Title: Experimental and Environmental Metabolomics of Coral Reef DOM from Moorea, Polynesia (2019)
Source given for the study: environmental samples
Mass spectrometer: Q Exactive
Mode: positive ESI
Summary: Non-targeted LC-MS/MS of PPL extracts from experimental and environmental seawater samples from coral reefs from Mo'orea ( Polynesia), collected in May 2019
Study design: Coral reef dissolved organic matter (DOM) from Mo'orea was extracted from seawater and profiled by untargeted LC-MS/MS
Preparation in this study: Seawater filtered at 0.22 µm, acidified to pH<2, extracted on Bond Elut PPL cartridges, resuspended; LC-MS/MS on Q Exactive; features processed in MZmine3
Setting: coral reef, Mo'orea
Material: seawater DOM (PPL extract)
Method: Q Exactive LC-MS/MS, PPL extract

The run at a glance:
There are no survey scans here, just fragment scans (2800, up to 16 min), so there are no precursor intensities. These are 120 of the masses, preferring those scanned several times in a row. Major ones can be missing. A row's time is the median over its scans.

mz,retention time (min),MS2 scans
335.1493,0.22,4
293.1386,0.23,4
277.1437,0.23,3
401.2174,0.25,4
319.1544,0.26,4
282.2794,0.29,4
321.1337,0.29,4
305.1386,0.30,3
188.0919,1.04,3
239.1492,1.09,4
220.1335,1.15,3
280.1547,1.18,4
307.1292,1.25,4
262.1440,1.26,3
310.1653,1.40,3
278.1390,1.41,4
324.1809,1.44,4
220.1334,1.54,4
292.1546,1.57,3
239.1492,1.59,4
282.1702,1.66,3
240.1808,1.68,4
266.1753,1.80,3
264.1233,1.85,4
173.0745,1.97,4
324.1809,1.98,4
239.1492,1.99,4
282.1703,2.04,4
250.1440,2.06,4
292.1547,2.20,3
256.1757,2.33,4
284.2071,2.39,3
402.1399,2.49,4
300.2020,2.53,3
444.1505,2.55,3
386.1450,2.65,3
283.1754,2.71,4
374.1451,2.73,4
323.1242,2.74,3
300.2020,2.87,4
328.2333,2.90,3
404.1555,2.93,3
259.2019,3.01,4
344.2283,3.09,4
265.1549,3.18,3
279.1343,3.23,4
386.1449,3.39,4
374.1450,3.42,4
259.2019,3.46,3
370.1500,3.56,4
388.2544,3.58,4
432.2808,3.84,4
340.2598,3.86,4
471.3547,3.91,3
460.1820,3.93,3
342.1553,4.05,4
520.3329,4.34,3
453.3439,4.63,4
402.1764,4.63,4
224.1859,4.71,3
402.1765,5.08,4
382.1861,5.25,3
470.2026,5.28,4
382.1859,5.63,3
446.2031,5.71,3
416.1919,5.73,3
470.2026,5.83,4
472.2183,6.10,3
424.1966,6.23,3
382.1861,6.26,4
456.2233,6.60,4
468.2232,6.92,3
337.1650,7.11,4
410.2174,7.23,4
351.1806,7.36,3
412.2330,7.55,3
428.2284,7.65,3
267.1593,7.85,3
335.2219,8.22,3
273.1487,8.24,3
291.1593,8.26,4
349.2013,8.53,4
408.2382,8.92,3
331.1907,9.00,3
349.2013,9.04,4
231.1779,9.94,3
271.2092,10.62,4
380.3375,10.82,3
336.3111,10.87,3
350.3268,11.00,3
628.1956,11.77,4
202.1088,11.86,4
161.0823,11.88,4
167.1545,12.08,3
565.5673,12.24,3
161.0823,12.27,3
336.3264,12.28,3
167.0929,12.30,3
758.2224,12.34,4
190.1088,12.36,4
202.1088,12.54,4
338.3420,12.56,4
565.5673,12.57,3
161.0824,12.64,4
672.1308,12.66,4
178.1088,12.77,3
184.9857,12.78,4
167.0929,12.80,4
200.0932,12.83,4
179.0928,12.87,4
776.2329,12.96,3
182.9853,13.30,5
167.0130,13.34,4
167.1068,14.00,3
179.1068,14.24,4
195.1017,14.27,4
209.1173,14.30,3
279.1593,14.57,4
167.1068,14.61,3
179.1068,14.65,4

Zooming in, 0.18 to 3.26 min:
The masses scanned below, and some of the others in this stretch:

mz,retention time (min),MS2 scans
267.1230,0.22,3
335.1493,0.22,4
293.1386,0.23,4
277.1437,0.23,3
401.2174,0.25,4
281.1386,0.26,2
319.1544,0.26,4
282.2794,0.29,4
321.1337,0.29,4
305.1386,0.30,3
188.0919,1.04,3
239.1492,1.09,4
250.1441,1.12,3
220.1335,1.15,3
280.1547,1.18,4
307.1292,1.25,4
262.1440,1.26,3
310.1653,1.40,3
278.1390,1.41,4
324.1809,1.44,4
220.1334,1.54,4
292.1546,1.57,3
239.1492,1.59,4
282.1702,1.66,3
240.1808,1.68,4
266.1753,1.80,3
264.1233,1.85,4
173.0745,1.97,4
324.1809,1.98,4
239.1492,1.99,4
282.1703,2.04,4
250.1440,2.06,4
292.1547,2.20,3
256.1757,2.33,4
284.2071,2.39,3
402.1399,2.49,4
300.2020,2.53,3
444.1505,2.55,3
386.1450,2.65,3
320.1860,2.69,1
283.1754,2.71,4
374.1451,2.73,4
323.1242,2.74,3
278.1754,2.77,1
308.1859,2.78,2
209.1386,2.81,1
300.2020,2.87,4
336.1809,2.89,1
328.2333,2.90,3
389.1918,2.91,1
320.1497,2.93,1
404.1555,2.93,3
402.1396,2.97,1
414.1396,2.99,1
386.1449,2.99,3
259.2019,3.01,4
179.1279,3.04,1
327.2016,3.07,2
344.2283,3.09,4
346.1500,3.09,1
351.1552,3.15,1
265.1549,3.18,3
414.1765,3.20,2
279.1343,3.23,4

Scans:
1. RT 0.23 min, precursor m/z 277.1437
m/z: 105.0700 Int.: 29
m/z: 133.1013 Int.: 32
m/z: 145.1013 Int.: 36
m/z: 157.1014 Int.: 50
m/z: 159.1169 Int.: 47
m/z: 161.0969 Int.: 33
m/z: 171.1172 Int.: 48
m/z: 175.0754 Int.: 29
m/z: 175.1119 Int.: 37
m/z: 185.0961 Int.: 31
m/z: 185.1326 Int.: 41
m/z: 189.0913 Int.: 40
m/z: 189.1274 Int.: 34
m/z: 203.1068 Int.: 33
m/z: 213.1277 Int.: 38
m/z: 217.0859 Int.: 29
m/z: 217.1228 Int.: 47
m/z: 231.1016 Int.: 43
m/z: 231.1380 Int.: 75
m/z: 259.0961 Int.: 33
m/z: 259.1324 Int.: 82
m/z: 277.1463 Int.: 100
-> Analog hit: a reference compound | CC(C(=O)O)=C1CCC2(C)CCC(=O)C(C)C2C1=O | [M+H]+ | delta +12.0000 | +C. Likely C16H20O4, observed as [M+H]+. The scaffold is a hypothesis.
Peaks:
277.1463 = precursor
259.1324 = C16H19O3+ (H2O lost)
231.1380 = C15H19O2+ (CH2O2 lost)
217.1228 = C14H17O2+ (C2H4O2 lost)
213.1277 = C15H17O+ (CH2O2 + H2O lost)
203.1068 = C13H15O2+ (C3H6O2 lost)
189.1274 = C13H17O+ (C3H4O3 lost)
189.0913 = C12H13O2+ (C4H8O2 lost)
185.1326 = C14H17+ (C2H4O4 lost)
185.0961 = C13H13O+ (C3H8O3 lost)
175.1119 = C12H15O+
171.1172 = C13H15+
161.0969 = C11H13O+
159.1169 = C12H15+
157.1014 = C12H13+
145.1013 = C11H13+
133.1013 = C10H13+
105.0700 = C8H9+

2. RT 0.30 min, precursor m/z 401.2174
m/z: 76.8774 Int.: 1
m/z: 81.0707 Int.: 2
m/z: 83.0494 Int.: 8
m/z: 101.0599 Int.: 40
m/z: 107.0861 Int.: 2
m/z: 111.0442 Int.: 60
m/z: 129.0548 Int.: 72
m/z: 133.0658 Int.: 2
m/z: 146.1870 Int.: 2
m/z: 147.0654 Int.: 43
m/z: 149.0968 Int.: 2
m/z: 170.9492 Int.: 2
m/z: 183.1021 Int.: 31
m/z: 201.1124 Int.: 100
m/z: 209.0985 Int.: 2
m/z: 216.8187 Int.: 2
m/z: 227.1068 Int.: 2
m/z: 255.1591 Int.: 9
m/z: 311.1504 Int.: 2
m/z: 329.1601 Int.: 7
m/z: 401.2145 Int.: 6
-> The ion is C20H33O8+.
Peaks:
401.2145 = precursor
329.1601 = C16H25O7+ (C4H8O lost)
255.1591 = C14H23O4+
201.1124 = C10H17O4+
183.1021 = C10H15O3+
147.0654 = C6H11O4+
129.0548 = C6H9O3+
111.0442 = C6H7O2+
101.0599 = C5H9O2+
83.0494 = C5H7O+

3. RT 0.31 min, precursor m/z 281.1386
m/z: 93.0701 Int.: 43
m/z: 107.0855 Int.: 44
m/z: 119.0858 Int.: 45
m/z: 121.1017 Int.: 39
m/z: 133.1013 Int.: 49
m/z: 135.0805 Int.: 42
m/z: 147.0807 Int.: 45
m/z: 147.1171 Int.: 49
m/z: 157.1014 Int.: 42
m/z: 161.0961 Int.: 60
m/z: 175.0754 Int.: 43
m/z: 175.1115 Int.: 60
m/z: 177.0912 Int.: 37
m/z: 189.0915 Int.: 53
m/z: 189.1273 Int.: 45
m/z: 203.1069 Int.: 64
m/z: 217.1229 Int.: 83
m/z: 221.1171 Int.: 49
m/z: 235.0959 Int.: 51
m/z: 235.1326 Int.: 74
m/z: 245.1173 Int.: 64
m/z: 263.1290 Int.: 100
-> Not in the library, but it fragments like parthenolide (C=C1C(=O)OC2C1CCC(C)=CCCC1(C)OC21) offset by +31.9898 = +O2. Formula C15H20O5, [M+H]+. The scaffold is a hypothesis.
Peaks:
263.1290 = C15H19O4+ (H2O lost)
245.1173 = C15H17O3+ (2 H2O lost)
235.1326 = C14H19O3+ (CH2O2 lost)
235.0959 = C13H15O4+ (C2H6O lost)
221.1171 = C13H17O3+ (C2H4O2 lost)
217.1229 = C14H17O2+ (CH2O2 + H2O lost)
203.1069 = C13H15O2+ (C2H6O3 lost)
189.1273 = C13H17O+ (C2H4O4 lost)
189.0915 = C12H13O2+ (C3H8O3 lost)
177.0912 = C11H13O2+
175.1115 = C12H15O+
175.0754 = C11H11O2+
161.0961 = C11H13O+
157.1014 = C12H13+
147.1171 = C11H15+
147.0807 = C10H11O+
133.1013 = C10H13+
121.1017 = C9H13+
119.0858 = C9H11+
107.0855 = C8H11+
93.0701 = C7H9+

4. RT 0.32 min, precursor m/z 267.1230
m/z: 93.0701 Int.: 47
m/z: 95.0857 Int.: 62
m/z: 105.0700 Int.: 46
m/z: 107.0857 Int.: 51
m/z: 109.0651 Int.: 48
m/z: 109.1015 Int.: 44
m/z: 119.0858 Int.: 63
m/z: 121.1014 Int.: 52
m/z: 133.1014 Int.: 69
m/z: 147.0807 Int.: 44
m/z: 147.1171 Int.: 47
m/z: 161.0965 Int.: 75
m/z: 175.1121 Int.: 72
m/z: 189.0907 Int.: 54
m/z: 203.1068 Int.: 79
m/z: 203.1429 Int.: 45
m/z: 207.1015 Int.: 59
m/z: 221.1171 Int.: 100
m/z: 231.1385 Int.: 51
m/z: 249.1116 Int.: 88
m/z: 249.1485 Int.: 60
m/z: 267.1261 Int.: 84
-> Level 3: related to the [M+H]+ ion of Burrodin, C=C1C(=O)OC2CC(C)C3C(O)CC(=O)C3(C)CC12, with +O -CH2 (+1.9793 Da). Likely C14H18O5, observed as [M+H]+. The scaffold is a hypothesis.
Peaks:
267.1261 = precursor
249.1116 = C14H17O4+ (H2O lost)
221.1171 = C13H17O3+ (CH2O2 lost)
207.1015 = C12H15O3+ (C2H4O2 lost)
203.1068 = C13H15O2+ (CH2O2 + H2O lost)
189.0907 = C12H13O2+ (C2H6O3 lost)
175.1121 = C12H15O+ (C2H4O4 lost)
161.0965 = C11H13O+
147.1171 = C11H15+
147.0807 = C10H11O+
133.1014 = C10H13+
121.1014 = C9H13+
119.0858 = C9H11+
109.1015 = C8H13+
109.0651 = C7H9O+
107.0857 = C8H11+
105.0700 = C8H9+
95.0857 = C7H11+
93.0701 = C7H9+

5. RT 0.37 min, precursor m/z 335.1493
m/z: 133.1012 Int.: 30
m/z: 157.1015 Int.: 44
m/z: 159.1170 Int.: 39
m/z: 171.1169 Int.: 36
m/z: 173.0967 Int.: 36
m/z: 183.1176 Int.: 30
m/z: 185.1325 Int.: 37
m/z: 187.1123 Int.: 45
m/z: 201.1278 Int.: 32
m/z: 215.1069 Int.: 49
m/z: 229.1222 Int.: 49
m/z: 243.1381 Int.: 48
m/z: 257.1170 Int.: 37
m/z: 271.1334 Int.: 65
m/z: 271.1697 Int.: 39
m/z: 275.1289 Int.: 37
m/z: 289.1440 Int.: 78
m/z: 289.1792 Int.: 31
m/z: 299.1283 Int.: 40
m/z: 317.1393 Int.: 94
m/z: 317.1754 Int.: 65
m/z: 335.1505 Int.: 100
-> C18H23O6+; most likely C18H22O6 as [M+H]+. No structure assigned.
Peaks:
335.1505 = precursor
317.1393 = C18H21O5+ (H2O lost)
299.1283 = C18H19O4+ (2 H2O lost)
289.1440 = C17H21O4+ (CH2O2 lost)
275.1289 = C16H19O4+ (C2H4O2 lost)
271.1334 = C17H19O3+ (CH2O2 + H2O lost)
257.1170 = C16H17O3+ (C2H6O3 lost)
243.1381 = C16H19O2+ (C2H4O4 lost)
229.1222 = C15H17O2+
215.1069 = C14H15O2+
201.1278 = C14H17O+
187.1123 = C13H15O+
185.1325 = C14H17+
183.1176 = C14H15+
173.0967 = C12H13O+
171.1169 = C13H15+
159.1170 = C12H15+
157.1015 = C12H13+
133.1012 = C10H13+

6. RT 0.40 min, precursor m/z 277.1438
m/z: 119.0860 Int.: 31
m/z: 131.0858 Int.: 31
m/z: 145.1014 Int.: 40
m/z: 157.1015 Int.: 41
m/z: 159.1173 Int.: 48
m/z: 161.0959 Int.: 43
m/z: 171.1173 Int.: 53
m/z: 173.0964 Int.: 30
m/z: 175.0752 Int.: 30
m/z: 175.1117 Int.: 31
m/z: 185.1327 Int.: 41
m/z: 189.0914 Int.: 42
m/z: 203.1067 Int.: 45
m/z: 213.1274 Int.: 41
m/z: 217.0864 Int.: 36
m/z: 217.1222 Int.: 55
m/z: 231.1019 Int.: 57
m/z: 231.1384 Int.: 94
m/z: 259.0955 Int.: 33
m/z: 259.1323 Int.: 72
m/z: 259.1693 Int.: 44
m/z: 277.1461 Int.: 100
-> Level 3: related to the [M+H]+ ion of a known compound, CC(C(=O)O)=C1CCC2(C)CCC(=O)C(C)C2C1=O, with +C (+12.0000 Da). So [M+H]+ of C16H20O4. Treat the relationship as a lead only.
Peaks:
277.1461 = precursor
259.1323 = C16H19O3+ (H2O lost)
231.1384 = C15H19O2+ (CH2O2 lost)
217.1222 = C14H17O2+ (C2H4O2 lost)
213.1274 = C15H17O+ (CH2O2 + H2O lost)
203.1067 = C13H15O2+ (C3H6O2 lost)
189.0914 = C12H13O2+ (C4H8O2 lost)
185.1327 = C14H17+ (C2H4O4 lost)
175.1117 = C12H15O+
173.0964 = C12H13O+
171.1173 = C13H15+
161.0959 = C11H13O+
159.1173 = C12H15+
157.1015 = C12H13+
145.1014 = C11H13+
131.0858 = C10H11+
119.0860 = C9H11+

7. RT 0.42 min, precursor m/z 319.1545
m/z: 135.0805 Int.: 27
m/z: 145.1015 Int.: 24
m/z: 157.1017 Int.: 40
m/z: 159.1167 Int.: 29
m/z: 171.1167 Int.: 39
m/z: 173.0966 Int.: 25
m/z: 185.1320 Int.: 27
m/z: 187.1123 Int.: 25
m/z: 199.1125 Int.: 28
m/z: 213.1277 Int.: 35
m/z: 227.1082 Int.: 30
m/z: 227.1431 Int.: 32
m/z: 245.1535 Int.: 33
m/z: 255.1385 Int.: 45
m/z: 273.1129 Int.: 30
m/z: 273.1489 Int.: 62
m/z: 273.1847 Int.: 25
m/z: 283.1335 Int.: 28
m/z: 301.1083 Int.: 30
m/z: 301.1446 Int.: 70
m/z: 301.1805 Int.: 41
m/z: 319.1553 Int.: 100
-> The ion is C18H23O5+.
Peaks:
319.1553 = precursor
301.1446 = C18H21O4+ (H2O lost)
283.1335 = C18H19O3+ (2 H2O lost)
273.1489 = C17H21O3+ (CH2O2 lost)
273.1129 = C16H17O4+ (C2H6O lost)
255.1385 = C17H19O2+ (CH2O2 + H2O lost)
245.1535 = C16H21O2+ (C2H2O3 lost)
227.1431 = C16H19O+ (C2H4O4 lost)
213.1277 = C15H17O+
199.1125 = C14H15O+
187.1123 = C13H15O+
185.1320 = C14H17+
173.0966 = C12H13O+
171.1167 = C13H15+
159.1167 = C12H15+
157.1017 = C12H13+
145.1015 = C11H13+
135.0805 = C9H11O+

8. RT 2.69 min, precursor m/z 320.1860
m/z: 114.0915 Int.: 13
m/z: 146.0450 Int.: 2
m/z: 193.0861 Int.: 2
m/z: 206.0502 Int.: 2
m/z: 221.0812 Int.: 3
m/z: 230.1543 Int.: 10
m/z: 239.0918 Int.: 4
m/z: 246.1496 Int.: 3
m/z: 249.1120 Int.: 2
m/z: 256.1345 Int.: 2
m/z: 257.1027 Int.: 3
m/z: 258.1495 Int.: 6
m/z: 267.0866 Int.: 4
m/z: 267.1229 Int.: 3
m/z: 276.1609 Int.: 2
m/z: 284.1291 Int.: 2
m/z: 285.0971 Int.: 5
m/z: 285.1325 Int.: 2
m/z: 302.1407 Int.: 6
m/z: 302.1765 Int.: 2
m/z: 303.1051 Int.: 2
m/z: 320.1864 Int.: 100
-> Tentative composition C18H26NO4+.
Peaks:
320.1864 = precursor
258.1495 = C16H20NO2+ (C2H6O2 lost)
256.1345 = C16H18NO2+
249.1120 = C14H17O4+ (C4H9N lost)
246.1496 = C15H20NO2+ (C3H6O2 lost)
230.1543 = C15H20NO+ (C3H6O3 lost)
221.0812 = C12H13O4+ (C6H13N lost)
193.0861 = C11H13O3+
146.0450 = C5H8NO4+
114.0915 = C6H12NO+

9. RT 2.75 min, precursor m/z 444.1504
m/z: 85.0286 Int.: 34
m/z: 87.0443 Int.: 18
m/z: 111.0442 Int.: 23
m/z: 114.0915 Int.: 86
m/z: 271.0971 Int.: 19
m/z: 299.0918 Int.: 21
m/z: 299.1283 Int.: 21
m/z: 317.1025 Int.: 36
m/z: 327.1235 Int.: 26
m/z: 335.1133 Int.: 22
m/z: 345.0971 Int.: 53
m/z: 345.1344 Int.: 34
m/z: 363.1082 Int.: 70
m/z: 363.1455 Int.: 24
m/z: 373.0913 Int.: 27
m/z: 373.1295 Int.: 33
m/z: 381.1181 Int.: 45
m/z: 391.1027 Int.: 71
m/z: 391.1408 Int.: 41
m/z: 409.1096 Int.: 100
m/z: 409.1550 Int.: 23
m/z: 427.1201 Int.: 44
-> The ion is C19H26NO11+.
Peaks:
391.1027 = C19H19O9+ (2 H2O + NH3 lost)
381.1181 = C18H21O9+ (CH5NO2 lost)
373.0913 = C19H17O8+
363.1082 = C18H19O8+
345.0971 = C18H17O7+
335.1133 = C17H19O7+
317.1025 = C17H17O6+
299.1283 = C18H19O4+
299.0918 = C17H15O5+
271.0971 = C16H15O4+
111.0442 = C6H7O2+
87.0443 = C4H7O2+
85.0286 = C4H5O2+

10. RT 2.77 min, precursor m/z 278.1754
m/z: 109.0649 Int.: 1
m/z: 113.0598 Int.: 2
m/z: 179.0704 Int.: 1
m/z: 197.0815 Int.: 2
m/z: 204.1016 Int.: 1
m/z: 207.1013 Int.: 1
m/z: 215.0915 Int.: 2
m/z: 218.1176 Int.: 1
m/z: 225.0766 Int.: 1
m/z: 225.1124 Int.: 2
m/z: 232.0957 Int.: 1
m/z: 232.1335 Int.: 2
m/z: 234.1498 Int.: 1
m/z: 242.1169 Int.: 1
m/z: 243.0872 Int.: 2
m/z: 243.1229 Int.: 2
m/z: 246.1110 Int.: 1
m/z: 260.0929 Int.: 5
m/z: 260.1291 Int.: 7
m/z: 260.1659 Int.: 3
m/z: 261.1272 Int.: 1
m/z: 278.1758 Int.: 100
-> Tentative composition C16H24NO3+.

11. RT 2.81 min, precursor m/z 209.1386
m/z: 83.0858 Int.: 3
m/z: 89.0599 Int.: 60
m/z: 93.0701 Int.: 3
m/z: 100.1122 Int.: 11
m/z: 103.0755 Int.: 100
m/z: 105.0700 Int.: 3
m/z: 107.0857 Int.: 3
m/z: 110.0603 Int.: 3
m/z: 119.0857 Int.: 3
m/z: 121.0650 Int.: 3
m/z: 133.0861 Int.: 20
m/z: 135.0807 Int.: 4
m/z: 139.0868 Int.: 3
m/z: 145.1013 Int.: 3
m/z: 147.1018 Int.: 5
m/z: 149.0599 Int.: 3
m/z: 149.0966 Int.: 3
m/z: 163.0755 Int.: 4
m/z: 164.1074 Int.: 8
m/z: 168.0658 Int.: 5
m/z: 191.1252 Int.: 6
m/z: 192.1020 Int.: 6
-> [M+H]+ of C9H20O5, probably COCCOCCOCCOCCO.
Peaks:
147.1018 = C7H15O3+ (piece *CCOCCOCCOC)
133.0861 = C6H13O3+ (C3H8O2 lost)
103.0755 = C5H11O2+ (piece *CCOCCOC)
89.0599 = C4H9O2+
Chance of each structure for C9H20O5 [M+H]+:
COCCOCCOCCOCCO: 80%
none of these: 20%

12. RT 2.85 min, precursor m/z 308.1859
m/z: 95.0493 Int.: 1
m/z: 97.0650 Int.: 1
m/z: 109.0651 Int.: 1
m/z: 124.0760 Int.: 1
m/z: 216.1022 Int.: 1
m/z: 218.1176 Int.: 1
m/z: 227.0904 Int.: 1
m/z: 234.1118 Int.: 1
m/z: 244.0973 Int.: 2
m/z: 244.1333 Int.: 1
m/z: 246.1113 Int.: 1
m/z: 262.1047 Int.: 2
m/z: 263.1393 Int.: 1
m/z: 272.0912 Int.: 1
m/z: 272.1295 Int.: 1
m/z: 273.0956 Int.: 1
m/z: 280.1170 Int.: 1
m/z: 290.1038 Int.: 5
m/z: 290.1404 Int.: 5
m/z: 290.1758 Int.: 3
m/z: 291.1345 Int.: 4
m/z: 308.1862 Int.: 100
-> Tentative composition C17H26NO4+.

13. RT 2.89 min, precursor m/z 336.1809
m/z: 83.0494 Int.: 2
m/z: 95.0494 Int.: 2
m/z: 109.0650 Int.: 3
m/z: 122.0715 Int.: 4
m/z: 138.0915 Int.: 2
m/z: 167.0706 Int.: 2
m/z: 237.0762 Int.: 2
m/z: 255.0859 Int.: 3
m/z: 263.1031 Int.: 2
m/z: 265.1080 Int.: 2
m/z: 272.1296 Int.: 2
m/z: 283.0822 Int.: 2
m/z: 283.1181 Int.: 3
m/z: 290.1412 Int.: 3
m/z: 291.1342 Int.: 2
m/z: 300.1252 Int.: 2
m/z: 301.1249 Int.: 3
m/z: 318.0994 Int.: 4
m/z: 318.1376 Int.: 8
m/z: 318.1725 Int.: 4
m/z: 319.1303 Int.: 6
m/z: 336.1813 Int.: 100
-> Tentative composition C18H26NO5+.

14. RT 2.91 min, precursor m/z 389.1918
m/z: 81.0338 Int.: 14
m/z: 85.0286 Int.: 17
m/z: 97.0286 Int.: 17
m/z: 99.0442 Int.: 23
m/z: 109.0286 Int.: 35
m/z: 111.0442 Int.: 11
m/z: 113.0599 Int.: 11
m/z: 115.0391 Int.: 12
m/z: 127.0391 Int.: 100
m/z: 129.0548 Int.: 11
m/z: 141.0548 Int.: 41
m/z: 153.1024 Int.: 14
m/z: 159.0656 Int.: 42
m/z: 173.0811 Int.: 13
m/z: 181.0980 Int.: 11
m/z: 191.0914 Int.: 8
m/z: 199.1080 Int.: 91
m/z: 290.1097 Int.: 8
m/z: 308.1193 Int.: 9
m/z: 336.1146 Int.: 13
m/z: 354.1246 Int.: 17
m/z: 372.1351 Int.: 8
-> Low-mass fragments fit 173.0811 C8H13O4+, 159.0656 C7H11O4+, 153.1024 C8H13N2O+, 141.0548 C7H9O3+, 129.0548 C6H9O3+, 127.0391 C6H7O3+, 115.0391 C5H7O3+, 113.0599 C6H9O2+, 111.0442 C6H7O2+, 109.0286 C6H5O2+, 99.0442 C5H7O2+, 97.0286 C5H5O2+, 85.0286 C4H5O2+, 81.0338 C5H5O+.

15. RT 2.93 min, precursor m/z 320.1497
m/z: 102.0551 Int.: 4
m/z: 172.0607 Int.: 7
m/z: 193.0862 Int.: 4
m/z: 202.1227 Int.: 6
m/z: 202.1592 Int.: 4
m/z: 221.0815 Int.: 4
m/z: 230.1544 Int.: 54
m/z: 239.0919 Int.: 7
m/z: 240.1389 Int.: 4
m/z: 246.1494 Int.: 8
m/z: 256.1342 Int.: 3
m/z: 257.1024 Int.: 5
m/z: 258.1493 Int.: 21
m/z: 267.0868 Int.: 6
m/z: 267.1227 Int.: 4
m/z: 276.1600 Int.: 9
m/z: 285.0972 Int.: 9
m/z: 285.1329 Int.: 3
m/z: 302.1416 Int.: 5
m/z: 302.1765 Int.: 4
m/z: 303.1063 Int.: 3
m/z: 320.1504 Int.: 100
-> C17H22NO5+; most likely C17H21NO5 as [M+H]+. No structure assigned.
Peaks:
320.1504 = precursor
276.1600 = C16H22NO3+ (CO2 lost)
267.1227 = C14H19O5+ (C3H3N lost)
258.1493 = C16H20NO2+ (CH2O3 lost)
256.1342 = C16H18NO2+ (CH2O2 + H2O lost)
246.1494 = C15H20NO2+ (C2H2O3 lost)
240.1389 = C16H18NO+ (CH4O4 lost)
239.0919 = C12H15O5+ (C5H7N lost)
230.1544 = C15H20NO+ (C2H2O4 lost)
221.0815 = C12H13O4+ (C5H9NO lost)
202.1592 = C14H20N+
202.1227 = C13H16NO+
193.0862 = C11H13O3+
172.0607 = C7H10NO4+
102.0551 = C4H8NO2+

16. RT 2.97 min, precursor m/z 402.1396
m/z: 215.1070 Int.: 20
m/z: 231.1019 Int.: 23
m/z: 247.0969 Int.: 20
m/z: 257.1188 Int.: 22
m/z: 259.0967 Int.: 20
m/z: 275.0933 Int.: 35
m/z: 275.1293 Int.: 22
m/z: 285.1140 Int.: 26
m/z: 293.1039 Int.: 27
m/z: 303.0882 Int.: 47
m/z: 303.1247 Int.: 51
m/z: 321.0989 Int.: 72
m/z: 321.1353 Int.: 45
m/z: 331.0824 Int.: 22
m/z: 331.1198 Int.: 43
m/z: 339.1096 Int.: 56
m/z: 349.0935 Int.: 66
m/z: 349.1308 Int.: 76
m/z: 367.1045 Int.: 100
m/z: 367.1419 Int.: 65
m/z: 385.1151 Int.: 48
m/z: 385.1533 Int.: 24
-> C17H24NO10+; most likely C17H20O10 as [M+NH4]+. No structure assigned.

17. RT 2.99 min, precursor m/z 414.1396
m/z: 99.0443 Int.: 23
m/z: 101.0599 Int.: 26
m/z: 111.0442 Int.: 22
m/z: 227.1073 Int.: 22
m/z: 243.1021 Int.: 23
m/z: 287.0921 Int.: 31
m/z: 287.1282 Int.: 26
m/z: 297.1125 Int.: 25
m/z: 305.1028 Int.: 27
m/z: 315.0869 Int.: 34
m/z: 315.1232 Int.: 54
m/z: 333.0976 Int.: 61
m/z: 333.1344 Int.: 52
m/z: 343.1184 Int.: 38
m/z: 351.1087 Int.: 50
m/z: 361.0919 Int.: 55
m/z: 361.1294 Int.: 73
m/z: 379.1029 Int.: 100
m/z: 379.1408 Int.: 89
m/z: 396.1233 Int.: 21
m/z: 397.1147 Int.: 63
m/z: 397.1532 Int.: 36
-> C18H24NO10+; most likely C18H20O10 as [M+NH4]+. No structure assigned.
Peaks:
397.1147 = C18H21O10+ (NH3 lost)
379.1029 = C18H19O9+ (H2O + NH3 lost)
361.0919 = C18H17O8+ (2 H2O + NH3 lost)
351.1087 = C17H19O8+ (CH5NO2 lost)
333.0976 = C17H17O7+
315.0869 = C17H15O6+
305.1028 = C16H17O6+
287.1282 = C17H19O4+
287.0921 = C16H15O5+
243.1021 = C15H15O3+
227.1073 = C15H15O2+
111.0442 = C6H7O2+
101.0599 = C5H9O2+
99.0443 = C5H7O2+

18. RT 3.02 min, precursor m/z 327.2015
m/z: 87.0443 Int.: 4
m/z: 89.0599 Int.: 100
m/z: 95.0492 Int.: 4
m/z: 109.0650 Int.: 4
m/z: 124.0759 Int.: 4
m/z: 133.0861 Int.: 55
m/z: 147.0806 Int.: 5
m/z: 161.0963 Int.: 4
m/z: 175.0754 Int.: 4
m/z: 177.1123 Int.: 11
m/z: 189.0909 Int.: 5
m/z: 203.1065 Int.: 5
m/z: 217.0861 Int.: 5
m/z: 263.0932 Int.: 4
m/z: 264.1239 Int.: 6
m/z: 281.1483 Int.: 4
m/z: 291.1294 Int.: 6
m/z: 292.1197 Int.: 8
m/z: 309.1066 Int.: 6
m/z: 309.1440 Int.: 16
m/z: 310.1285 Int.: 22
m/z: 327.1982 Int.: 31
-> Tentatively heptaethylene glycol, OCCOCCOCCOCCOCCOCCOCCO or a related isomer (C14H30O8, [M+H]+).
Peaks:
327.1982 = precursor
177.1123 = C8H17O4+
175.0754 = C11H11O2+
161.0963 = C11H13O+
147.0806 = C10H11O+
133.0861 = C6H13O3+
109.0650 = C7H9O+
95.0492 = C6H7O+
89.0599 = C4H9O2+
87.0443 = C4H7O2+
Chance of each structure for C14H30O8 [M+H]+:
heptaethylene glycol, OCCOCCOCCOCCOCCOCCOCCO: 14%
none of these: 86%

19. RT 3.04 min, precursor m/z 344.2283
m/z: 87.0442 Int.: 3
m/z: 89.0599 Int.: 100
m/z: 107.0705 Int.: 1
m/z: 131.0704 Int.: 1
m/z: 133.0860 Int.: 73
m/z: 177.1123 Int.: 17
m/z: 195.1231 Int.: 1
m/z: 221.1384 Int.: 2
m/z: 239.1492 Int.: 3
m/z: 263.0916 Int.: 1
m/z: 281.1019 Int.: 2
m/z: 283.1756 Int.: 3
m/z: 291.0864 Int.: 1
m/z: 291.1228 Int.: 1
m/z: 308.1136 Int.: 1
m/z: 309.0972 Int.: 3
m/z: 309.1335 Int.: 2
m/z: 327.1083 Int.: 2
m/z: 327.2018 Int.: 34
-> Appears at about the same time as scan 18, and the two masses fit one molecule, C14H30O8, as [M+H]+ there and [M+NH4]+ here. heptaethylene glycol, OCCOCCOCCOCCOCCOCCOCCO; C14H30O8, [M+NH4]+. No standard was run.
Peaks:
327.2018 = C14H31O8+ (NH3 lost)
177.1123 = C8H17O4+ (piece *CCOCCOCCOCCO)
133.0860 = C6H13O3+ (piece *CCOCCOCCO)
89.0599 = C4H9O2+ (piece *CCOCCO)
Chance of each structure for C14H30O8 [M+NH4]+:
heptaethylene glycol, OCCOCCOCCOCCOCCOCCOCCO: 96%
none of these: 4%

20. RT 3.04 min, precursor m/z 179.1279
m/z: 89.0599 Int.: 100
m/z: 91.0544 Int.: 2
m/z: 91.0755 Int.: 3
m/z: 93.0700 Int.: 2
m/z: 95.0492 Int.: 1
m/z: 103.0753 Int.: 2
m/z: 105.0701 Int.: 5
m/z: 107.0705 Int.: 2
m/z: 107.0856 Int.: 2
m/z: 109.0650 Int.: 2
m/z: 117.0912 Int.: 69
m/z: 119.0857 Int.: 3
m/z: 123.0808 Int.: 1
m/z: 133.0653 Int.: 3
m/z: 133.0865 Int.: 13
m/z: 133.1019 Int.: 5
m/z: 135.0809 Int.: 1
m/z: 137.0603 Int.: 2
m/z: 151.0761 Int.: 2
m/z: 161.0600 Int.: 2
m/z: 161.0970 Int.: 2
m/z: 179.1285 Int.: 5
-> Tentatively 2-[2-(2-Ethoxyethoxy)ethoxy]ethanol, CCOCCOCCOCCO or a related isomer (C8H18O4, [M+H]+).
Peaks:
179.1285 = precursor
133.0865 = C6H13O3+ (C2H6O lost)
117.0912 = C6H13O2+ (C2H6O2 lost)
89.0599 = C4H9O2+ (C4H10O2 lost)
Chance of each structure for C8H18O4 [M+H]+:
2-[2-(2-Ethoxyethoxy)ethoxy]ethanol, CCOCCOCCOCCO: 28%
none of these: 72%

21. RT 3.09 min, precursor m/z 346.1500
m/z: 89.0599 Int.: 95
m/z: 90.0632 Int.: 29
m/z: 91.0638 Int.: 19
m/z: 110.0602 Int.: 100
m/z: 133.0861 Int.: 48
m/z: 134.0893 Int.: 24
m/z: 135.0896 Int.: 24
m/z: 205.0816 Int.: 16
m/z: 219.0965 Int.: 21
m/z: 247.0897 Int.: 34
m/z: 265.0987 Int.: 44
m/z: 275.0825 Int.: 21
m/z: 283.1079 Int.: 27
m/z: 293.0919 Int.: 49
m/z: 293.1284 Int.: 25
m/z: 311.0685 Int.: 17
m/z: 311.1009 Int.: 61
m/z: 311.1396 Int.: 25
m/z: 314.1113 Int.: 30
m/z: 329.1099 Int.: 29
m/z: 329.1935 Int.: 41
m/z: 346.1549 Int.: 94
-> Low-mass fragments fit 133.0861 C6H13O3+, 110.0602 C6H8NO+, 89.0599 C4H9O2+. Commonly read as 133.0861 (polyethylene glycol unit), 89.0599 (polyethylene glycol unit), though other structures fit. Tentative formulas, best first: C15H24NO8+ 0.17.

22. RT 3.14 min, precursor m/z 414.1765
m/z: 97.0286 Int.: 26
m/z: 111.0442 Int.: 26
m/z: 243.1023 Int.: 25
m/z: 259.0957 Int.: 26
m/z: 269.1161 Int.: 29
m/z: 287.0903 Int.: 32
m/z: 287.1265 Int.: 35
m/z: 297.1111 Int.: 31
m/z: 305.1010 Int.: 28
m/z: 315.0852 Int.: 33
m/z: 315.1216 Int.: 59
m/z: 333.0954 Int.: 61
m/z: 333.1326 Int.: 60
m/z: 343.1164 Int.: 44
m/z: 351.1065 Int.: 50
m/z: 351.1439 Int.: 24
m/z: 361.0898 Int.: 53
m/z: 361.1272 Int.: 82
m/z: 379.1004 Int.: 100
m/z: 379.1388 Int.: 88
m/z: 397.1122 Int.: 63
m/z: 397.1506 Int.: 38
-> C19H28NO9+; most likely C19H24O9 as [M+NH4]+. No structure assigned.

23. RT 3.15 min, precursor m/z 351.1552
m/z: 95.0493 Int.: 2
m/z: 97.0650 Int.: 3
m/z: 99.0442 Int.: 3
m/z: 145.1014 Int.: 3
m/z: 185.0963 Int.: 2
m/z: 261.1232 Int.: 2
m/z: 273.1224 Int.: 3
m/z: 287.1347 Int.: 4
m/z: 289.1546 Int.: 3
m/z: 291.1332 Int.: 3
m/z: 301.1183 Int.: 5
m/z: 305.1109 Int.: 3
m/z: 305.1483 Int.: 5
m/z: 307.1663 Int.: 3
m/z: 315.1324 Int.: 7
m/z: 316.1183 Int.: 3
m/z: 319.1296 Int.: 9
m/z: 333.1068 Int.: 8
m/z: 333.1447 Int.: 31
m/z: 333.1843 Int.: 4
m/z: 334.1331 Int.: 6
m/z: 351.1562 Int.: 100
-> Tentative composition C17H23N2O6+.
Peaks:
351.1562 = precursor
333.1447 = C17H21N2O5+ (H2O lost)
319.1296 = C16H19N2O5+ (CH4O lost)
316.1183 = C17H18NO5+ (H2O + NH3 lost)
307.1663 = C16H23N2O4+ (CO2 lost)
301.1183 = C16H17N2O4+
289.1546 = C16H21N2O3+ (CH2O3 lost)
261.1232 = C14H17N2O3+ (C3H6O3 lost)
185.0963 = C13H13O+
145.1014 = C11H13+
99.0442 = C5H7O2+
97.0650 = C6H9O+
95.0493 = C6H7O+

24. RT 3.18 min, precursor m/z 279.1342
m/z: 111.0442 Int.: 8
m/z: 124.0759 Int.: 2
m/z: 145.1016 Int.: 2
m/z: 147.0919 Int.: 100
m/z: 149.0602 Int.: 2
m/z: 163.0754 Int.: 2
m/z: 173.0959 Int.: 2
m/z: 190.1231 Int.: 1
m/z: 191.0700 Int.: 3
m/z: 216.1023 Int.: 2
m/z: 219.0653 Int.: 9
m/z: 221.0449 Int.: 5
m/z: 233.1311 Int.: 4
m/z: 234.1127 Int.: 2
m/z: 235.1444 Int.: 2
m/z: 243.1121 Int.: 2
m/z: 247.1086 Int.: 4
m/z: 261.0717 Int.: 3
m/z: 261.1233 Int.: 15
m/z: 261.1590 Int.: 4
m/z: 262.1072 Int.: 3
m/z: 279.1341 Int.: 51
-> [M+H]+ of C14H18N2O4; best candidate, uncertain: alpha-ribazole, Cc1cc2ncn(C3OC(CO)C(O)C3O)c2cc1C.
Peaks:
279.1341 = precursor
261.1233 = C14H17N2O3+ (H2O lost)
219.0653 = C12H11O4+ (C2H8N2 lost)
147.0919 = C9H11N2+
111.0442 = C6H7O2+
Chance of each structure for C14H18N2O4 [M+H]+:
alpha-ribazole, Cc1cc2ncn(C3OC(CO)C(O)C3O)c2cc1C: 67%
none of these: 33%

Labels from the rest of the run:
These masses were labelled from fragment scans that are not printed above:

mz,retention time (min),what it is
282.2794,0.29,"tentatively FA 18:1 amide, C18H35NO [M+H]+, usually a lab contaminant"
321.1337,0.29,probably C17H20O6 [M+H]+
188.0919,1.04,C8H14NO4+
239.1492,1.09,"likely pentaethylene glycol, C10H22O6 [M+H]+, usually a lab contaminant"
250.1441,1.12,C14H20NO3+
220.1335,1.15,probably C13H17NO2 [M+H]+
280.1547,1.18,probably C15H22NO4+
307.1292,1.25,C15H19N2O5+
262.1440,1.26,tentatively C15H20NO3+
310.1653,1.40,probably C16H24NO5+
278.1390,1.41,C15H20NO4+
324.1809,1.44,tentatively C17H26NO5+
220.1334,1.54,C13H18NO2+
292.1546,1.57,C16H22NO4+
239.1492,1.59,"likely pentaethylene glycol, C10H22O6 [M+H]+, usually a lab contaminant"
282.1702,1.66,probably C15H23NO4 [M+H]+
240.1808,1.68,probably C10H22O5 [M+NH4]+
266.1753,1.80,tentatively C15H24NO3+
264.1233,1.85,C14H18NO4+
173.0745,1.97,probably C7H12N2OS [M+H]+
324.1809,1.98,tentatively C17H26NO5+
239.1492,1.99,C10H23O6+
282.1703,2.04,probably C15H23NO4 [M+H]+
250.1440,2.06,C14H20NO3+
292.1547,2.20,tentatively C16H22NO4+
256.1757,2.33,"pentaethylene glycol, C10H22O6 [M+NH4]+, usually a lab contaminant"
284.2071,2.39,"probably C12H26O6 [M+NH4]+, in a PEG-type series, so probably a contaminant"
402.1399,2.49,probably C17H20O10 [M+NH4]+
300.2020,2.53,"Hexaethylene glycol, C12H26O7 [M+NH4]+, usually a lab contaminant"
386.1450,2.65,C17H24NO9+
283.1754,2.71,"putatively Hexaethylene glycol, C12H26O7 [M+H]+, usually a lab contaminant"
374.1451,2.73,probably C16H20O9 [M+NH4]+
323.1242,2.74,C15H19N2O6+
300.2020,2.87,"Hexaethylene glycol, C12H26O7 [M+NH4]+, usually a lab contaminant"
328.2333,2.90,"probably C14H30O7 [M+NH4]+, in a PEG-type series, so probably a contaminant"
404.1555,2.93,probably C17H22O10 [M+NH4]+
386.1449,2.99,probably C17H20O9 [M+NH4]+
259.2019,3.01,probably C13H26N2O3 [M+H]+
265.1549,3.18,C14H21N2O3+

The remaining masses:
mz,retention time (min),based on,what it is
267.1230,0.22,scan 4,probably C14H18O5 [M+H]+
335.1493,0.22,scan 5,probably C18H22O6 [M+H]+
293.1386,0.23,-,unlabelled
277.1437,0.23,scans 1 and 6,probably C16H20O4 [M+H]+
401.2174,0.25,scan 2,C20H33O8+
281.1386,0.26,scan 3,probably C15H20O5 [M+H]+
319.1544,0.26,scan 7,C18H23O5+
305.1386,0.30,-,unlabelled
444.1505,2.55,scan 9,C19H26NO11+
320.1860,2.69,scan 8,tentatively C18H26NO4+
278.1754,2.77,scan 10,tentatively C16H24NO3+
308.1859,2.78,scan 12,tentatively C17H26NO4+
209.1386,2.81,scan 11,"likely COCCOCCOCCOCCO, C9H20O5 [M+H]+, usually a lab contaminant"
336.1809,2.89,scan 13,tentatively C18H26NO5+
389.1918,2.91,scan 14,unlabelled
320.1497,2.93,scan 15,probably C17H21NO5 [M+H]+
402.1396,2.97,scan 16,probably C17H20O10 [M+NH4]+
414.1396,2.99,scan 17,probably C18H20O10 [M+NH4]+
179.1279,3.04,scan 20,"tentatively 2-[2-(2-Ethoxyethoxy)ethoxy]ethanol or an isomer, C8H18O4 [M+H]+, usually a lab contaminant"
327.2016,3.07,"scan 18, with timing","probably [M+H]+ of the molecule that gives 344.2283 (heptaethylene glycol), usually a lab contaminant"
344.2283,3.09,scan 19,"heptaethylene glycol, C14H30O8 [M+NH4]+, usually a lab contaminant"
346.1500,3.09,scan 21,unlabelled
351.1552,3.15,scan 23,tentatively C17H23N2O6+
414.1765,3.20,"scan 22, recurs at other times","probably C19H24O9 [M+NH4]+ (perhaps background, or a peak's tail)"
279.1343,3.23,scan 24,"tentatively alpha-ribazole, C14H18N2O4 [M+H]+"

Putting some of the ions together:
- At 3.09 min, 2 masses probably come from one molecule, heptaethylene glycol (C14H30O8), usually a lab contaminant: 344.2283 [M+NH4]+ and 327.2016 [M+H]+.